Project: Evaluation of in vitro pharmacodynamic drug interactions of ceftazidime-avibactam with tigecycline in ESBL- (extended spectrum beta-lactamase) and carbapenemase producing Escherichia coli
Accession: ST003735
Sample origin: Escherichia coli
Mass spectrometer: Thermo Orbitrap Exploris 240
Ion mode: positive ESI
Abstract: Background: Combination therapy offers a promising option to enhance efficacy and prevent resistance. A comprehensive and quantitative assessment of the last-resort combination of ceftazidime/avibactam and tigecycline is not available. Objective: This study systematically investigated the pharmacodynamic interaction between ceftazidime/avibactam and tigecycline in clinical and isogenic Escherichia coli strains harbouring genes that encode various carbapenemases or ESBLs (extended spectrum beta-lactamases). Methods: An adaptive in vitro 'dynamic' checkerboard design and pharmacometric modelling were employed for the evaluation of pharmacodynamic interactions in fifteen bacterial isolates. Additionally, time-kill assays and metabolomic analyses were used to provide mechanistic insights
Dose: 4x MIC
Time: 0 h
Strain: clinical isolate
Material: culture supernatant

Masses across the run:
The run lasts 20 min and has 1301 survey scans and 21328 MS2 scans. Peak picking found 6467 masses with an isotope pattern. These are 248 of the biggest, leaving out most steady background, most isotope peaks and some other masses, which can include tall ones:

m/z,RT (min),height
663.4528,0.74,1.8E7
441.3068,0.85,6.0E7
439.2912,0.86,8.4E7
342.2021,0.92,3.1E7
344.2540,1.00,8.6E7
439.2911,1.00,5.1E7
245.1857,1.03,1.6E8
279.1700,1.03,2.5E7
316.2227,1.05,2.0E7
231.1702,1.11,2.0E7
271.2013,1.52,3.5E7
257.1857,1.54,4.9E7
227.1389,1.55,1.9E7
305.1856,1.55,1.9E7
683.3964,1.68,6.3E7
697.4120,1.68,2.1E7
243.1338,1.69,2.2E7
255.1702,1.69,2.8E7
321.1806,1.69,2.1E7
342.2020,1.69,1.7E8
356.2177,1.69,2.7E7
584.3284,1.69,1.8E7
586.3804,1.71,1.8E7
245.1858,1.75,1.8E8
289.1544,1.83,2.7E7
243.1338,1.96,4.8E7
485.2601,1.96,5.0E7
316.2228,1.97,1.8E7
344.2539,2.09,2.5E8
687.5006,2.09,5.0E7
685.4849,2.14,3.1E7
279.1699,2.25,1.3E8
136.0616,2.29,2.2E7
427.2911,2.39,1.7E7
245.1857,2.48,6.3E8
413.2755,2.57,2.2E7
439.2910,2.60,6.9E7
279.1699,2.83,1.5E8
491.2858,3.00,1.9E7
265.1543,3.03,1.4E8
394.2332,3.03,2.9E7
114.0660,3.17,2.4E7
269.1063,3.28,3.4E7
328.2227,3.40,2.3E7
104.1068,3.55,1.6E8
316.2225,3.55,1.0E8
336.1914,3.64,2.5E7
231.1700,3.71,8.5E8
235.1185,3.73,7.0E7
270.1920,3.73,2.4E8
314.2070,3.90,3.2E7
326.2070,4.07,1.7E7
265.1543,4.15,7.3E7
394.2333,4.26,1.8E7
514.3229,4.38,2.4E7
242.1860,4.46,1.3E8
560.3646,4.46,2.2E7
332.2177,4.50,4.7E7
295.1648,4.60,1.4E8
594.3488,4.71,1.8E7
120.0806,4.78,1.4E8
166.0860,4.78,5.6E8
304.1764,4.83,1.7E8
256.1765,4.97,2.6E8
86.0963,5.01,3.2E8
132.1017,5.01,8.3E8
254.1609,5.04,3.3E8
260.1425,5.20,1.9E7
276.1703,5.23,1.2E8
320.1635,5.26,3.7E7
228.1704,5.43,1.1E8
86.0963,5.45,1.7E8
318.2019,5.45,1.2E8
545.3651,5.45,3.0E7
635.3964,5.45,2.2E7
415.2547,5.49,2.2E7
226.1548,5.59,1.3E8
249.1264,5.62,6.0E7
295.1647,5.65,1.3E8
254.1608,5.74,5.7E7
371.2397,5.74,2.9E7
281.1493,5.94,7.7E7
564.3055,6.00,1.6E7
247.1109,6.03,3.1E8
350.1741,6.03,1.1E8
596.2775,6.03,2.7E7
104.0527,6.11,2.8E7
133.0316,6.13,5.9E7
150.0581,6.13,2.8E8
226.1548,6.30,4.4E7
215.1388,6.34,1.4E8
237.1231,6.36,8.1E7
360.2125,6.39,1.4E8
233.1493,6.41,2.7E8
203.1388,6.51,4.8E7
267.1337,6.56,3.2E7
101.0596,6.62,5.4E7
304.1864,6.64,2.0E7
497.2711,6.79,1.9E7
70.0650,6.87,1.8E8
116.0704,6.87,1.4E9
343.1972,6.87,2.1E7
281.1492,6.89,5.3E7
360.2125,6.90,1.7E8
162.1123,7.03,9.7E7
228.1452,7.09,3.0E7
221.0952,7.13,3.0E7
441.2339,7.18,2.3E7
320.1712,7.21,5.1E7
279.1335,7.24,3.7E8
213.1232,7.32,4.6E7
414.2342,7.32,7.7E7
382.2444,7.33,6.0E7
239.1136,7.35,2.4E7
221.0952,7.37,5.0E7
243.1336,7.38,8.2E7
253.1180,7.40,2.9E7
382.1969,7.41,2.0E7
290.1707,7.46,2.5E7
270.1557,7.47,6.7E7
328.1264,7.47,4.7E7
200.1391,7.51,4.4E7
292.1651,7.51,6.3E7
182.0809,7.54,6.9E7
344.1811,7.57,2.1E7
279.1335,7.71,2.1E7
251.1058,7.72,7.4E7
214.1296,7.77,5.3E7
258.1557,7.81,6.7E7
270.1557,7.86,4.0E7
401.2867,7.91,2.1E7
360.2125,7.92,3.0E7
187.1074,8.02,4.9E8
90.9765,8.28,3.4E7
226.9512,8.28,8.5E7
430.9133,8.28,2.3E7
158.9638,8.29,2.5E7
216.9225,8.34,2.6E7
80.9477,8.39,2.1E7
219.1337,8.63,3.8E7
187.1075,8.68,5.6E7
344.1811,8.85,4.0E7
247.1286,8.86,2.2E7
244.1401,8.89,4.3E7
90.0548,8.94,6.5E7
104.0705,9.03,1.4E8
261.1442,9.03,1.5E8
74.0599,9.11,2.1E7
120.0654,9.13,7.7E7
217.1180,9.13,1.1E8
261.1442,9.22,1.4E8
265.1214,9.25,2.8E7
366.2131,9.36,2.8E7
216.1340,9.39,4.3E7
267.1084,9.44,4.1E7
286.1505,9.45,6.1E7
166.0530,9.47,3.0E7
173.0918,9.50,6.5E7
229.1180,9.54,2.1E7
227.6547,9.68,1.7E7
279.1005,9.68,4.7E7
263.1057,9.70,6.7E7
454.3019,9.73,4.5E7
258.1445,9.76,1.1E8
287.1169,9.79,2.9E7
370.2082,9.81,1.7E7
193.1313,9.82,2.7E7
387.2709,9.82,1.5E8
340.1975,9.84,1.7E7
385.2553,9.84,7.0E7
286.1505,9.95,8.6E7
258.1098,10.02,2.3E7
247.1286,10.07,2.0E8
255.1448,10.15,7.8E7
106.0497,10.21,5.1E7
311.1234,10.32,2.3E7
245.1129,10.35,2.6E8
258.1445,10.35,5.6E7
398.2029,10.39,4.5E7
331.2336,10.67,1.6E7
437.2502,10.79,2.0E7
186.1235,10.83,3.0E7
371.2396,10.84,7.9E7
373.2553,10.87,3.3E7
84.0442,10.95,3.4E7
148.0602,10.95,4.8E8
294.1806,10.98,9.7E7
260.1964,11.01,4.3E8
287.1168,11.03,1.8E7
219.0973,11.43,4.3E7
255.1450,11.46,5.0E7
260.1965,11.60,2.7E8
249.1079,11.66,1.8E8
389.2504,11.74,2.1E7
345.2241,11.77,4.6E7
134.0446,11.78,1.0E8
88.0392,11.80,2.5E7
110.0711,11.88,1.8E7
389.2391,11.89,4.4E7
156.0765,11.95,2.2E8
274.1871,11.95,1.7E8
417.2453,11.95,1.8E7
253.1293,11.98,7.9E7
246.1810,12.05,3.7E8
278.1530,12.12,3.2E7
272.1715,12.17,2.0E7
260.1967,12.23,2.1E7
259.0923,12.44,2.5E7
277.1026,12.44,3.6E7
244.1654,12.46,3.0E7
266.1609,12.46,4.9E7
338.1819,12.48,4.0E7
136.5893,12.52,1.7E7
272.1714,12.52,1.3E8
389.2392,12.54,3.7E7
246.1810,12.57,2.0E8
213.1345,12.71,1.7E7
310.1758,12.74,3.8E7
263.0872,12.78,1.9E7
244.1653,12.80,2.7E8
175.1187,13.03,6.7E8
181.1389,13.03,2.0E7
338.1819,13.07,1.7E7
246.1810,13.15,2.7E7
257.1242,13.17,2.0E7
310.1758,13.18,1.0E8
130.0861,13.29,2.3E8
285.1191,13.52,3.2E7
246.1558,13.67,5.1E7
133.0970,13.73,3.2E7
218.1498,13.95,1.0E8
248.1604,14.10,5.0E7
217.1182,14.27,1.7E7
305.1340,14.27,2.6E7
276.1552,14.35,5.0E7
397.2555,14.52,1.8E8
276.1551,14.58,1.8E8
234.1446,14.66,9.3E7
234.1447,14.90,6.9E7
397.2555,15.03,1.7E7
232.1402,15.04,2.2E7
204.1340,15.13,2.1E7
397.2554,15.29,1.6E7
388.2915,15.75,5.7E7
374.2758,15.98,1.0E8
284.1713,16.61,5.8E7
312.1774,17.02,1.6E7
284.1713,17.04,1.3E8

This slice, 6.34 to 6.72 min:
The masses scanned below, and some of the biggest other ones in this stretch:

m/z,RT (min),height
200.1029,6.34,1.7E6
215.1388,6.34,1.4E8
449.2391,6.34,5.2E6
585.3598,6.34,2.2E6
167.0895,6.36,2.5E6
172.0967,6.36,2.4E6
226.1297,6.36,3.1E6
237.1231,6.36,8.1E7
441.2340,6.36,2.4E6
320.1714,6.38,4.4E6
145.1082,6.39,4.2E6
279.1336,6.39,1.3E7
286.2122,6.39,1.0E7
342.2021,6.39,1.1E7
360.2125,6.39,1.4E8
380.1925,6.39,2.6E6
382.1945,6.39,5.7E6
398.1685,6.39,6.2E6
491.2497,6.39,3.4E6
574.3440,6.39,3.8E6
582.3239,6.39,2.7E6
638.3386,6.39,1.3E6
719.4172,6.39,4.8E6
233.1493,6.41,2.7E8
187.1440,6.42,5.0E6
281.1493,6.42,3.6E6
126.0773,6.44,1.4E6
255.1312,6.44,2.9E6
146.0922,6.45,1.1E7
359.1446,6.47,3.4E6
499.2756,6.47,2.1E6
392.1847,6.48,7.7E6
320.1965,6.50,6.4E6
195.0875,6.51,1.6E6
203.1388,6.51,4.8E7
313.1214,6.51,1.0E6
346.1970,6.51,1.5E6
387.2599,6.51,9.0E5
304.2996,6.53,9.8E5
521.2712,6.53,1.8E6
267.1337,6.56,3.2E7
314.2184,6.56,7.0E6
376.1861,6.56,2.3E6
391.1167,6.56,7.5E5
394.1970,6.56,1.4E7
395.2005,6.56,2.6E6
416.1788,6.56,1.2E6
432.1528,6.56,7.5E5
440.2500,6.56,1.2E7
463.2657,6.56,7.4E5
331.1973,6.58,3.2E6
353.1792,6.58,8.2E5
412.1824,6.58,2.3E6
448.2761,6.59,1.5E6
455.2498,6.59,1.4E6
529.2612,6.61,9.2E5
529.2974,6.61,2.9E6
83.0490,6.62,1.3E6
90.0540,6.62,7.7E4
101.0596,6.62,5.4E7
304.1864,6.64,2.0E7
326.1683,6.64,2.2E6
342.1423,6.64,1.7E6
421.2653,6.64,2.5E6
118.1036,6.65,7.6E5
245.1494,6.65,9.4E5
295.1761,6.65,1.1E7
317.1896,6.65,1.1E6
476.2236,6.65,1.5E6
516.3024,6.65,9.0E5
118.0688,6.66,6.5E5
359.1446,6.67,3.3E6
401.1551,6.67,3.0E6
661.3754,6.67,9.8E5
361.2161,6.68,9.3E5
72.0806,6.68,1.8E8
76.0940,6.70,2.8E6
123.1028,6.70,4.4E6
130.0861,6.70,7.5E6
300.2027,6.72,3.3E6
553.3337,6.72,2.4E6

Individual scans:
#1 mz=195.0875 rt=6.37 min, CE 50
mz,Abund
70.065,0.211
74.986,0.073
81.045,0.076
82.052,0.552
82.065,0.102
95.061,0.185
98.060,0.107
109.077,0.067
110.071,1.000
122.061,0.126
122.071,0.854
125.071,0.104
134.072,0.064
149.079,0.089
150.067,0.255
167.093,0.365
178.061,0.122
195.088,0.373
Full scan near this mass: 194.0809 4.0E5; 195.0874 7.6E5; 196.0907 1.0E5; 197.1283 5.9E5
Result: Neutral losses: NH3 to 178.061, CO to 167.093, CH3NO to 150.067. Assigned ions: 122.071 C6H8N3+, 110.071 C5H8N3+. [M+H]+ of C8H10N4O2; a weak lead is Cyclo(-Gly-His), O=C1CNC(=O)C(Cc2cnc[nH]2)N1 or something close to it. Estimated probability 0.63. Class: Carboxylic acids and derivatives.

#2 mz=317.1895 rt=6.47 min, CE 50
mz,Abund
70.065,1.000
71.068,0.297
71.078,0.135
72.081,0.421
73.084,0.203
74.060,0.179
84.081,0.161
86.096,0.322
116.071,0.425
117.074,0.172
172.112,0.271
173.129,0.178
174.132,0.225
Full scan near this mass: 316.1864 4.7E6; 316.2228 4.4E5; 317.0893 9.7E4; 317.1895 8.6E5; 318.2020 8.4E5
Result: Likely formula C14H25N3O5 ([M+H]+, ion C14H26N3O5+). The selected precursor is its M+1 isotope peak. Estimated probability 0.73.

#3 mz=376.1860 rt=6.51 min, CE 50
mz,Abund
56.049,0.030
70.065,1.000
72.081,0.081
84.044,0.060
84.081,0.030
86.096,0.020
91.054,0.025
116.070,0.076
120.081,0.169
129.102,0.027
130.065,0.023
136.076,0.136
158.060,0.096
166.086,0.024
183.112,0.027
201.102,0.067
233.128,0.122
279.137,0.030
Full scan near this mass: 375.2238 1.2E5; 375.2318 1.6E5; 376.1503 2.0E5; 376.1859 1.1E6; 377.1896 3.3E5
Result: Fragments: 120.081 C8H10N+, 70.065 C4H8N+. [M+H]+ of C19H25N3O5; a weak lead is Pro-Tyr-Pro, O=C(NC(Cc1ccc(O)cc1)C(=O)N1CCCC1C(=O)O)C1CCCN1 or something close to it. Estimated probability 0.51.
Possible structures for C19H25N3O5 [M+H]+ (probability): Pro-Tyr-Pro, O=C(NC(Cc1ccc(O)cc1)C(=O)N1CCCC1C(=O)O)C1CCCN1 (0.24); none of these (0.76)

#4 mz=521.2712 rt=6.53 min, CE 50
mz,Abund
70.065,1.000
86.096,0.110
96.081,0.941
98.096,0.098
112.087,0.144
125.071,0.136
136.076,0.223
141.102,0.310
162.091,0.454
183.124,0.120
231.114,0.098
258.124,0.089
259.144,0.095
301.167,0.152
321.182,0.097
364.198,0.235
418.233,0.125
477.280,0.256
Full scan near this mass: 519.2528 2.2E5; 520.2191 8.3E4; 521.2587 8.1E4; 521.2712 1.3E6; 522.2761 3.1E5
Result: Small ions: 141.102 C7H13N2O+, 136.076 C8H10NO+, 112.087 C5H10N3+, 96.081 C6H10N+, 70.065 C4H8N+. Ranked ion formulas (unconfirmed): C24H37N6O7+ 0.22. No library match.

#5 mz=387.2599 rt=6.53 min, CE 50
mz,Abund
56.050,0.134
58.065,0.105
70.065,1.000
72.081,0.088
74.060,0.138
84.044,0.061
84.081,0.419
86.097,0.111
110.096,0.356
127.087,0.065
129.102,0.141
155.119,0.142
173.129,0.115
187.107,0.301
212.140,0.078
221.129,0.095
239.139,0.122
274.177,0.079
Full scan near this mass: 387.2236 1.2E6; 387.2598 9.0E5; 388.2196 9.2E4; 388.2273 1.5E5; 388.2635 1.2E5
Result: Fragments: 110.096 C7H12N+, 84.081 C5H10N+, 70.065 C4H8N+. Best ion formula, uncertain: C18H35N4O5+. Estimated probability 0.53. The spectrum may be mixed.

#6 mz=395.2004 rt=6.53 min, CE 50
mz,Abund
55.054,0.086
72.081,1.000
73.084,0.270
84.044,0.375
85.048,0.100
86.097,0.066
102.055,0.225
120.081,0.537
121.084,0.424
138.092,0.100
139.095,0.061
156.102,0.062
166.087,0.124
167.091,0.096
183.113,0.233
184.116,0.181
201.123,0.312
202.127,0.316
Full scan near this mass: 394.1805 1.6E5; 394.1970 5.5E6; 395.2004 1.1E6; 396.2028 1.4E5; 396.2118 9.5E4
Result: Likely Glu-Val-Phe, CC(C)C(NC(=O)C(N)CCC(=O)O)C(=O)NC(Cc1ccccc1)C(=O)O or a close isomer (C19H27N3O6, [M+H]+). Estimated probability 0.80. Class: Polypeptides. The selected precursor is its M+1 isotope peak.

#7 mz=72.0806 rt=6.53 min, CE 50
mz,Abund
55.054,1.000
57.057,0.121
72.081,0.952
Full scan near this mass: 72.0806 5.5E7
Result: Neutral losses: NH3 to 55.054. The ion is C4H10N+. Possibly formed in the source. Estimated probability 1.00.

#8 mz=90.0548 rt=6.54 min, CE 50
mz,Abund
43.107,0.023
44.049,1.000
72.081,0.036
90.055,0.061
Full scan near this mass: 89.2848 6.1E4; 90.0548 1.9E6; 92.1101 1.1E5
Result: Neutral losses: CH2O2 to 44.049. Tentatively Alanine, CC(N)C(=O)O (C3H7NO2, [M+H]+). Estimated probability 0.51. Class: Carboxylic acids and derivatives.
Possible structures for C3H7NO2 [M+H]+ (probability): Alanine, CC(N)C(=O)O (0.51); Sarcosine, CNCC(=O)O (0.13); none of these (0.36)

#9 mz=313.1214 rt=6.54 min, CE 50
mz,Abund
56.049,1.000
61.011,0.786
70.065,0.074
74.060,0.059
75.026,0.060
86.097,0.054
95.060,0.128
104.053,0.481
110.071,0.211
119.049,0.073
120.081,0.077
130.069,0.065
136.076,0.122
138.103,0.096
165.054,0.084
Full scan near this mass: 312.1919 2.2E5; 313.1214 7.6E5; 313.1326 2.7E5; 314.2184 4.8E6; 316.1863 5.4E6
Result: Fragment formulas: 61.011 C2H5S+, 56.049 C3H6N+. Likely Methionyl-tyrosine, CSCCC(N)C(=O)NC(Cc1ccc(O)cc1)C(=O)O or a close isomer (C14H20N2O4S, [M+H]+). Estimated probability 0.74. Class: Carboxylic acids and derivatives.

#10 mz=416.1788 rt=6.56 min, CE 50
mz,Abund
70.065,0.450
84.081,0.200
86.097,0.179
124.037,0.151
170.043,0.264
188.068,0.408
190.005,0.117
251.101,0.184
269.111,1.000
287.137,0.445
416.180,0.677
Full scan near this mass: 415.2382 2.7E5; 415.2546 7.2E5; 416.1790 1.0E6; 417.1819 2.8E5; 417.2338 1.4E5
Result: Neutral losses: C5H7NO3 to 287.137. Peaks explained: 287.137 C14H20N2NaO3+, 269.111 C10H18N2NaO5+, 70.065 C4H8N+. Likely Glu-Val-Phe, CC(C)C(NC(=O)C(N)CCC(=O)O)C(=O)NC(Cc1ccccc1)C(=O)O or a close isomer (C19H27N3O6, [M+Na]+). Estimated probability 0.78.

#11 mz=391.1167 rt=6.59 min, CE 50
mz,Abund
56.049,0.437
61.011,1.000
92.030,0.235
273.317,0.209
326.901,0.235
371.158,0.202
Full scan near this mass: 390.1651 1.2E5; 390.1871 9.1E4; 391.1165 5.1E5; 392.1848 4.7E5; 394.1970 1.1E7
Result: Small ions: 56.049 C3H6N+. Ranked ion formulas (unconfirmed): C15H23N2O8S+ 0.19. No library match.

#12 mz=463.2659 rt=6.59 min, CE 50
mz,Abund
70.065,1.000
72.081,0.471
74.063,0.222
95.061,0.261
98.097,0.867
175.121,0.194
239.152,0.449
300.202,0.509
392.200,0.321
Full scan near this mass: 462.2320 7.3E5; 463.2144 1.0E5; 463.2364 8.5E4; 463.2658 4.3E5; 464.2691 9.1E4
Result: Small ions: 98.097 C6H12N+, 72.081 C4H10N+, 70.065 C4H8N+. No formula scored well. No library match.

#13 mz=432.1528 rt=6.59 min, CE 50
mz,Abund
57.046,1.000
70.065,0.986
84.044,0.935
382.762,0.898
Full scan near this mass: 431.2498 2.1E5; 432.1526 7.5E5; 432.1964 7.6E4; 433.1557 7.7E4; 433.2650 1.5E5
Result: Elutes with scan 10, and the two masses fit one molecule, C19H27N3O6, as [M+Na]+ there and [M+K]+ here. The ion is then C19H27KN3O6+.

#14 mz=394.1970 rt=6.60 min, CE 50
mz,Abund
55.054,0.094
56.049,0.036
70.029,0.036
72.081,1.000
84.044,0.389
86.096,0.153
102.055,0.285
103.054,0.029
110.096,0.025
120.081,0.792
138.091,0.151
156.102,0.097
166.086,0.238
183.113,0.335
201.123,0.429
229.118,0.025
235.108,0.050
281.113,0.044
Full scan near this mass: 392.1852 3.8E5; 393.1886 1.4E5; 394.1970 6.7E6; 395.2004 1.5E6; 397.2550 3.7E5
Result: Comes out with scan 10, and the two masses fit one molecule, C19H27N3O6, as [M+Na]+ there and [M+H]+ here. Peaks explained: 201.123 C9H17N2O3+, 120.081 C8H10N+, 84.044 C4H6NO+, 72.081 C4H10N+. C19H27N3O6, [M+H]+: Glu-Val-Phe or an isomer (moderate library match). c1ccccc1CC(NC(=O)C(NC(=O)C(N)CCC(=O)O)C(C)C)C(=O)O. (Organic Polymers > Polypeptides)

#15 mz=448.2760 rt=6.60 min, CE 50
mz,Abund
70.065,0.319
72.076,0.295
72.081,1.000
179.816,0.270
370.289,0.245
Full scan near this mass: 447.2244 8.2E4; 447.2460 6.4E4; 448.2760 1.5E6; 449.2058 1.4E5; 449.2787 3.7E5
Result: Best ion formula, uncertain: C19H38N5O7+. This scan alone may not settle the call. Estimated probability 0.75.

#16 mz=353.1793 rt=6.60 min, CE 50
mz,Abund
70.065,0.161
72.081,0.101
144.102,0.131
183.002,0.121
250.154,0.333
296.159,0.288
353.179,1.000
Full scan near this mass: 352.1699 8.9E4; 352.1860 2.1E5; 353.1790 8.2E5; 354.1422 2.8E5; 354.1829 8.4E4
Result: Likely formula C14H26N4O5 ([M+Na]+, ion C14H26N4NaO5+). This scan alone may not settle the call. Estimated probability 0.92.
Possible structures for C14H26N4O5 [M+Na]+ (probability): CC(C)C(N)C(=O)NCC(=O)NC(C(=O)NCC(=O)O)C(C)C (in silico) (0.11); CC(C)C(N)C(=O)NC(C(=O)NCC(=O)NCC(=O)O)C(C)C (0.07); CC(C)C(NC(=O)CN)C(=O)NC(C(=O)NCC(=O)O)C(C)C (in silico) (0.03); none of these (0.79)

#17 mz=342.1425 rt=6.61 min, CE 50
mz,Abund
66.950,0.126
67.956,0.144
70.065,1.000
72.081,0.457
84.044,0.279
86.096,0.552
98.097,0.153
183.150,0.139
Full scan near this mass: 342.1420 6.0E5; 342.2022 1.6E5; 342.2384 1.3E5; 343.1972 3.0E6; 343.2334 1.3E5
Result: [M+K]+ of C13H25N3O5; a weak lead is Thr-Ile-Ala, CCC(C)C(NC(=O)C(N)C(C)O)C(=O)NC(C)C(=O)O or something close to it. This ion alone may not settle the call. Estimated probability 0.54.

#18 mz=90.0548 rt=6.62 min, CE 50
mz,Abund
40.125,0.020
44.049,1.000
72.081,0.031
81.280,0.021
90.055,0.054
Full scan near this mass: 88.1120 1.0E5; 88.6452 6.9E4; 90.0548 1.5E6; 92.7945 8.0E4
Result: Neutral losses: CH2O2 to 44.049. Tentatively Alanine, CC(N)C(=O)O (C3H7NO2, [M+H]+). Estimated probability 0.51. Class: Carboxylic acids and derivatives.
Possible structures for C3H7NO2 [M+H]+ (probability): Alanine, CC(N)C(=O)O (0.51); Sarcosine, CNCC(=O)O (0.13); none of these (0.36)

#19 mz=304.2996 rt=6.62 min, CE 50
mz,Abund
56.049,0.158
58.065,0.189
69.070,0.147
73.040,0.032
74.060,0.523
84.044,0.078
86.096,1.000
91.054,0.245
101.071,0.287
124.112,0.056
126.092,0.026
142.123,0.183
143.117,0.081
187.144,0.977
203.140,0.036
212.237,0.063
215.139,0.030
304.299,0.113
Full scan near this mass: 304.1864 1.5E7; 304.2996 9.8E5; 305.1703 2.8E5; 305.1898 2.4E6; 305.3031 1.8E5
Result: Assigned ions: 91.054 C7H7+, 86.096 C5H12N+, 58.065 C3H8N+, 56.049 C3H6N+. Likely Benzododecinium, CCCCCCCCCCCC[N+](C)(C)Cc1ccccc1 or a close isomer (C21H38N, [M]+). Some main peaks are unassigned, so the spectrum may be mixed. The spectrum may be mixed.

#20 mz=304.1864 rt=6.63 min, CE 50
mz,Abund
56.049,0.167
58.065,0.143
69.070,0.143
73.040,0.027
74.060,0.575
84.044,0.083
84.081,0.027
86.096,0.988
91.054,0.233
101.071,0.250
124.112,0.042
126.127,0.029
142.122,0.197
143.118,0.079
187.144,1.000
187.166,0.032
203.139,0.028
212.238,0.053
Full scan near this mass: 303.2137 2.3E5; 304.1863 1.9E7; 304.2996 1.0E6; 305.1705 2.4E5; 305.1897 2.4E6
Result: Elutes with scan 17, and together they fit one molecule, C13H25N3O5, as [M+K]+ there and [M+H]+ here. Assigned product ions: 187.144 C9H19N2O2+, 86.096 C5H12N+, 74.060 C3H8NO+. [M+H]+ of C13H25N3O5; a weak lead is Thr-Ile-Ala, CCC(C)C(NC(=O)C(N)C(C)O)C(=O)NC(C)C(=O)O or something close to it. Estimated probability 0.61.

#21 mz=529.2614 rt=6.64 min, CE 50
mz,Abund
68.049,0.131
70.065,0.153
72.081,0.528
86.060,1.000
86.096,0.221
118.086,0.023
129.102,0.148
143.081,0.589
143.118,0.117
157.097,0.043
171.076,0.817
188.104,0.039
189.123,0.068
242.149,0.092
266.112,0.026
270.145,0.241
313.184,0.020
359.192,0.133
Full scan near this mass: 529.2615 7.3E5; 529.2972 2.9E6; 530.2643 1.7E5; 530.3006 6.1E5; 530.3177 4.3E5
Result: Assigned product ions: 270.145 C12H20N3O4+, 171.076 C7H11N2O3+, 143.081 C6H11N2O2+, 86.096 C5H12N+, 86.060 C4H8NO+, 72.081 C4H10N+. Likely formula C22H36N6O9 ([M+H]+, ion C22H37N6O9+). Estimated probability 0.77. The spectrum may be mixed.

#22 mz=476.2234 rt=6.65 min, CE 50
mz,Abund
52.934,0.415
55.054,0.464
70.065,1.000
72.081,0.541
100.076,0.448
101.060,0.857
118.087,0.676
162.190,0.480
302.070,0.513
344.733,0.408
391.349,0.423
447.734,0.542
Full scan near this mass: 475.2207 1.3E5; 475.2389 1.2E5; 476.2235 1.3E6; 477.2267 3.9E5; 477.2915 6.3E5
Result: Likely formula C20H34N4O7S ([M+H]+, ion C20H35N4O7S+). The selected precursor is its M+1 isotope peak. Estimated probability 0.77.

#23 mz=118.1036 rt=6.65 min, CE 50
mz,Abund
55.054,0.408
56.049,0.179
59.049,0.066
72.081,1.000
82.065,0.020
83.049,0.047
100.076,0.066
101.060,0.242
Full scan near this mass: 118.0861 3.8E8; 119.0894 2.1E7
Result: No formula scored well. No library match. The spectrum may be mixed.

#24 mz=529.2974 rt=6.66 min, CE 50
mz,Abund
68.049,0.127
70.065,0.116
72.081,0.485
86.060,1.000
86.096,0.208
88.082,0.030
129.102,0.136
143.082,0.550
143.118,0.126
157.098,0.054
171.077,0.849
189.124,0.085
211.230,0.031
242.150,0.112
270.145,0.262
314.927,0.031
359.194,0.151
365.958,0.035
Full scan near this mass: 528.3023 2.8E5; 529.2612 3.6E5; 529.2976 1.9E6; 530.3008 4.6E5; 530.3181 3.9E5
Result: Assigned product ions: 270.145 C12H20N3O4+, 171.077 C7H11N2O3+, 143.082 C6H11N2O2+, 86.096 C5H12N+, 86.060 C4H8NO+, 72.081 C4H10N+. Likely formula C23H40N6O8 ([M+H]+, ion C23H41N6O8+). Estimated probability 0.88. Class: Carboxylic acids and derivatives.

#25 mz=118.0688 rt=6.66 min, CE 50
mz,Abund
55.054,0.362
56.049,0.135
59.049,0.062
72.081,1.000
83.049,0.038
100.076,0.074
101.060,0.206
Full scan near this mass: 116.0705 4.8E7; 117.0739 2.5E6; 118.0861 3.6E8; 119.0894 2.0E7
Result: Peaks explained: 72.081 C4H10N+, 56.049 C3H6N+, 55.054 C4H7+. Best ion formula, uncertain: C5H12NS+. Estimated probability 0.61. The spectrum may be mixed.

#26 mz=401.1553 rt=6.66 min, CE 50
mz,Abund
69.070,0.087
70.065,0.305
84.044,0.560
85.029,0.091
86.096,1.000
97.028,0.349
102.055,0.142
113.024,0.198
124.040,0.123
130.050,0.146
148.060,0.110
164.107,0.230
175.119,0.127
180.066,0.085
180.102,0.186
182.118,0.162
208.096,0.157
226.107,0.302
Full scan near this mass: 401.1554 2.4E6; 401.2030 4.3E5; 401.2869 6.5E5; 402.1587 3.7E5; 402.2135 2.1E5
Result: Peaks explained: 97.028 C5H5O2+, 86.096 C5H12N+, 84.044 C4H6NO+, 70.065 C4H8N+. Best ion formula, uncertain: C17H25N2O9+. Estimated probability 0.59.

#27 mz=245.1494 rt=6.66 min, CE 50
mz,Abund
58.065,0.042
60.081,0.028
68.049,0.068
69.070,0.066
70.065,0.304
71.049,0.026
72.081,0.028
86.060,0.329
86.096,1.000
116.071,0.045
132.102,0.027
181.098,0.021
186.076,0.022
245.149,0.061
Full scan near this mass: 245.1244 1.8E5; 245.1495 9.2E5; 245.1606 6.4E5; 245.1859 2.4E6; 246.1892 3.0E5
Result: Fragment formulas: 86.096 C5H12N+, 86.060 C4H8NO+. Likely formula C11H20N2O4 ([M+H]+, ion C11H21N2O4+). Estimated probability 0.86. Class: Carboxylic acids and derivatives. The spectrum may be mixed.

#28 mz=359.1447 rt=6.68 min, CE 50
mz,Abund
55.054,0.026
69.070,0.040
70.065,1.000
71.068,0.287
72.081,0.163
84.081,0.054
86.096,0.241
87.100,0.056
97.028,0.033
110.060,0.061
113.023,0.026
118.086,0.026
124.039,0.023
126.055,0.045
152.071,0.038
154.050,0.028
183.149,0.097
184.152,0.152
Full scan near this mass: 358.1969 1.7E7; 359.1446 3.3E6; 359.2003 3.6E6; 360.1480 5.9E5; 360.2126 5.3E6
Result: Assigned product ions: 183.149 C10H19N2O+, 86.096 C5H12N+, 72.081 C4H10N+, 70.065 C4H8N+. Best ion formula, uncertain: C15H23N2O8+. Estimated probability 0.52. The spectrum may be mixed.

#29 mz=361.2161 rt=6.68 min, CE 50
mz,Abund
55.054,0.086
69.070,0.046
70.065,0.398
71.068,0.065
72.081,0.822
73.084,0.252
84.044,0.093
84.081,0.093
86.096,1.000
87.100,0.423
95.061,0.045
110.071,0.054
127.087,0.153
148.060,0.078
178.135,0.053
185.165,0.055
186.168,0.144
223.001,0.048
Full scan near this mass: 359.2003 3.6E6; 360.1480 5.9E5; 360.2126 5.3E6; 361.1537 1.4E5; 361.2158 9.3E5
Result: Likely formula C16H29N3O6 ([M+H]+, ion C16H30N3O6+). The selected precursor is its M+1 isotope peak. Estimated probability 0.89.

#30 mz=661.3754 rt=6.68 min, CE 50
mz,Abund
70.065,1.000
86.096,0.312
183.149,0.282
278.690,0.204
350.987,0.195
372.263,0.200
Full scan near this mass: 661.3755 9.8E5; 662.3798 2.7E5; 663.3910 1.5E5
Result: Small ions: 86.096 C5H12N+, 70.065 C4H8N+. No formula scored well. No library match.

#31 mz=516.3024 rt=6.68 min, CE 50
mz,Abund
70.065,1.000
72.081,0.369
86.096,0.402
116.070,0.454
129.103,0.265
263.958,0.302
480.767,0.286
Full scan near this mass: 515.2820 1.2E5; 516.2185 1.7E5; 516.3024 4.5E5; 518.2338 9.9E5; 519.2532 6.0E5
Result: Best ion formula, uncertain: C23H42N5O8+. This ion alone may not settle the call. Estimated probability 0.76.

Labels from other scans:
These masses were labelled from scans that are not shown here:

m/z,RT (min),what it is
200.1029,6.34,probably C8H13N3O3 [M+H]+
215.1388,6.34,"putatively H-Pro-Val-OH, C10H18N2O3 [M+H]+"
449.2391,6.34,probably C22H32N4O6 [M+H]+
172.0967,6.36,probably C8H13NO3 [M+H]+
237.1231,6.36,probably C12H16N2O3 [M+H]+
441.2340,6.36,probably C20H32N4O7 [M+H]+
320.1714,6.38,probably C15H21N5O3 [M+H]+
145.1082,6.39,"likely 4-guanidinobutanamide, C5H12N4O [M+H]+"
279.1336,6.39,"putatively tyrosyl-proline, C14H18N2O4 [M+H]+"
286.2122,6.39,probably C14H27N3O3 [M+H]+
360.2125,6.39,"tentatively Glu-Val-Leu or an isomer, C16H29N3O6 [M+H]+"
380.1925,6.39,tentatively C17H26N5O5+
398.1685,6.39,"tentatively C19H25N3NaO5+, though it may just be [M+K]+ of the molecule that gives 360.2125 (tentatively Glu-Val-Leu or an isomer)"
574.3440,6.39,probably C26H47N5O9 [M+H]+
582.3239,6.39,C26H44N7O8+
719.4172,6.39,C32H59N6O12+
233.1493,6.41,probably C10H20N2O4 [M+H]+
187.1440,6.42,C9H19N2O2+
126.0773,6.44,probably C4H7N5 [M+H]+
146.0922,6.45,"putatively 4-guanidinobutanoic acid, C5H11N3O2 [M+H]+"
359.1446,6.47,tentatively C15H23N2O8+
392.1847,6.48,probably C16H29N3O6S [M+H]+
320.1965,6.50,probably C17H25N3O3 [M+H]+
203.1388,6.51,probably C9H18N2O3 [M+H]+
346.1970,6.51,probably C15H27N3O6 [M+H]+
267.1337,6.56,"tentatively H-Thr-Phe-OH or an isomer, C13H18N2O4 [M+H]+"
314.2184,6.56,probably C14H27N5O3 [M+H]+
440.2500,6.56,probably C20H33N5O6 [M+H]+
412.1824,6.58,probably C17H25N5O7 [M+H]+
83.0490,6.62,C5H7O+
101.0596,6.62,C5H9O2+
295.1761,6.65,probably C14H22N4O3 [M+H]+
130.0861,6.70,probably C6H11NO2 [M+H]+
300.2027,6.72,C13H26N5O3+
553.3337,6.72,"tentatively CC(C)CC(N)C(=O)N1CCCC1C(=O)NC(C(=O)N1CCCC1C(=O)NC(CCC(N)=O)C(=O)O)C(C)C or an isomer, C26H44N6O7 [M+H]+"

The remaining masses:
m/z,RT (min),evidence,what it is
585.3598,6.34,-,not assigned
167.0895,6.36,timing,probably [M+Na]+ of the molecule that gives 145.1082 (likely 4-guanidinobutanamide)
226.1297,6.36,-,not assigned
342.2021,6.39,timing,probably [M+H-H2O]+ of the molecule that gives 360.2125 (tentatively Glu-Val-Leu or an isomer)
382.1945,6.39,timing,probably [M+Na]+ of the molecule that gives 360.2125 (tentatively Glu-Val-Leu or an isomer)
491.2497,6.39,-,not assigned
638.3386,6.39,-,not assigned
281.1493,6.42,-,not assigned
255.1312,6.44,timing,probably [M+Na]+ of the molecule that gives 233.1493 (C10H20N2O4)
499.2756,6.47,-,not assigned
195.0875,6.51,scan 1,"tentatively Cyclo(-Gly-His) or an isomer, C8H10N4O2 [M+H]+"
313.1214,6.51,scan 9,"likely Methionyl-tyrosine or an isomer, C14H20N2O4S [M+H]+"
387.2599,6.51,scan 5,tentatively C18H35N4O5+ (the spectrum may be mixed)
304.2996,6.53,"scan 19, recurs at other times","likely Benzododecinium or an isomer, C21H38N [M]+ (the spectrum may be mixed), usually a lab contaminant (perhaps background, or a peak's tail)"
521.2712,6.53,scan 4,not assigned
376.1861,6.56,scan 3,"tentatively Pro-Tyr-Pro or an isomer, C19H25N3O5 [M+H]+"
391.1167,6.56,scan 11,not assigned
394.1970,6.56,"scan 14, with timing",probably [M+H]+ of the molecule that gives 416.1788 (likely Glu-Val-Phe or an isomer)
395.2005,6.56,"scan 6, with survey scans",probably an isotope peak of 394.1970
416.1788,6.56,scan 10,"likely Glu-Val-Phe or an isomer, C19H27N3O6 [M+Na]+"
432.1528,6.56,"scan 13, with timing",probably [M+K]+ of the molecule that gives 416.1788 (likely Glu-Val-Phe or an isomer)
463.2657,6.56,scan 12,not assigned
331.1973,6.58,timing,probably [M+H]+ of the molecule that gives 353.1792 (C14H26N4O5)
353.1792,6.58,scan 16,probably C14H26N4O5 [M+Na]+
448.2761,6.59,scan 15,tentatively C19H38N5O7+
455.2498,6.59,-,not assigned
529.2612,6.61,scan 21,probably C22H36N6O9 [M+H]+ (the spectrum may be mixed)
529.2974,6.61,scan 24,probably C23H40N6O8 [M+H]+
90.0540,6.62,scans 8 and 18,"tentatively Alanine, C3H7NO2 [M+H]+"
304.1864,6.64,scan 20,"tentatively Thr-Ile-Ala or an isomer, C13H25N3O5 [M+H]+"
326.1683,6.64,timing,probably [M+Na]+ of the molecule that gives 304.1864 (tentatively Thr-Ile-Ala or an isomer)
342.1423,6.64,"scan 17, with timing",probably [M+K]+ of the molecule that gives 304.1864 (tentatively Thr-Ile-Ala or an isomer)
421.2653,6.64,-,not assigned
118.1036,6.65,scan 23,not assigned
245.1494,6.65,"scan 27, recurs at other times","probably C11H20N2O4 [M+H]+ (the spectrum may be mixed) (perhaps background, or a peak's tail)"
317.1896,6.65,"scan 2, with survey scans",probably an isotope peak of 316.1863
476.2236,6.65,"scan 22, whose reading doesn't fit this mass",not assigned
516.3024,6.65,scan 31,tentatively C23H42N5O8+
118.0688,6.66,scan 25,tentatively C5H12NS+ (the spectrum may be mixed)
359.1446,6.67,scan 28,tentatively C15H23N2O8+ (the spectrum may be mixed)
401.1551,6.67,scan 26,tentatively C17H25N2O9+
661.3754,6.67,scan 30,not assigned
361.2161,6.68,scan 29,perhaps an isotope peak of C16H30N3O6+
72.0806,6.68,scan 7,C4H10N+
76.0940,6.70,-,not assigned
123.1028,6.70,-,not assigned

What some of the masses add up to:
- At 6.39 min, 2 masses probably come from one molecule, likely 4-guanidinobutanamide (C5H12N4O): 145.1082 [M+H]+ and 167.0895 [M+Na]+.
- At 6.39 min, 3 masses probably come from one molecule, tentatively Glu-Val-Leu or an isomer (C16H29N3O6): 360.2125 [M+H]+, 382.1945 [M+Na]+ and 342.2021 [M+H-H2O]+.
- At 6.41 min, 2 masses probably come from one molecule, C10H20N2O4: 233.1493 [M+H]+ and 255.1312 [M+Na]+.
- At 6.56 min, 3 masses probably come from one molecule, likely Glu-Val-Phe or an isomer (C19H27N3O6): 416.1788 [M+Na]+, 394.1970 [M+H]+ and 432.1528 [M+K]+.
- At 6.58 min, 2 masses probably come from one molecule, C14H26N4O5: 353.1792 [M+Na]+ and 331.1973 [M+H]+.
- At 6.64 min, 3 masses probably come from one molecule, tentatively Thr-Ile-Ala or an isomer (C13H25N3O5): 304.1864 [M+H]+, 326.1683 [M+Na]+ and 342.1423 [M+K]+.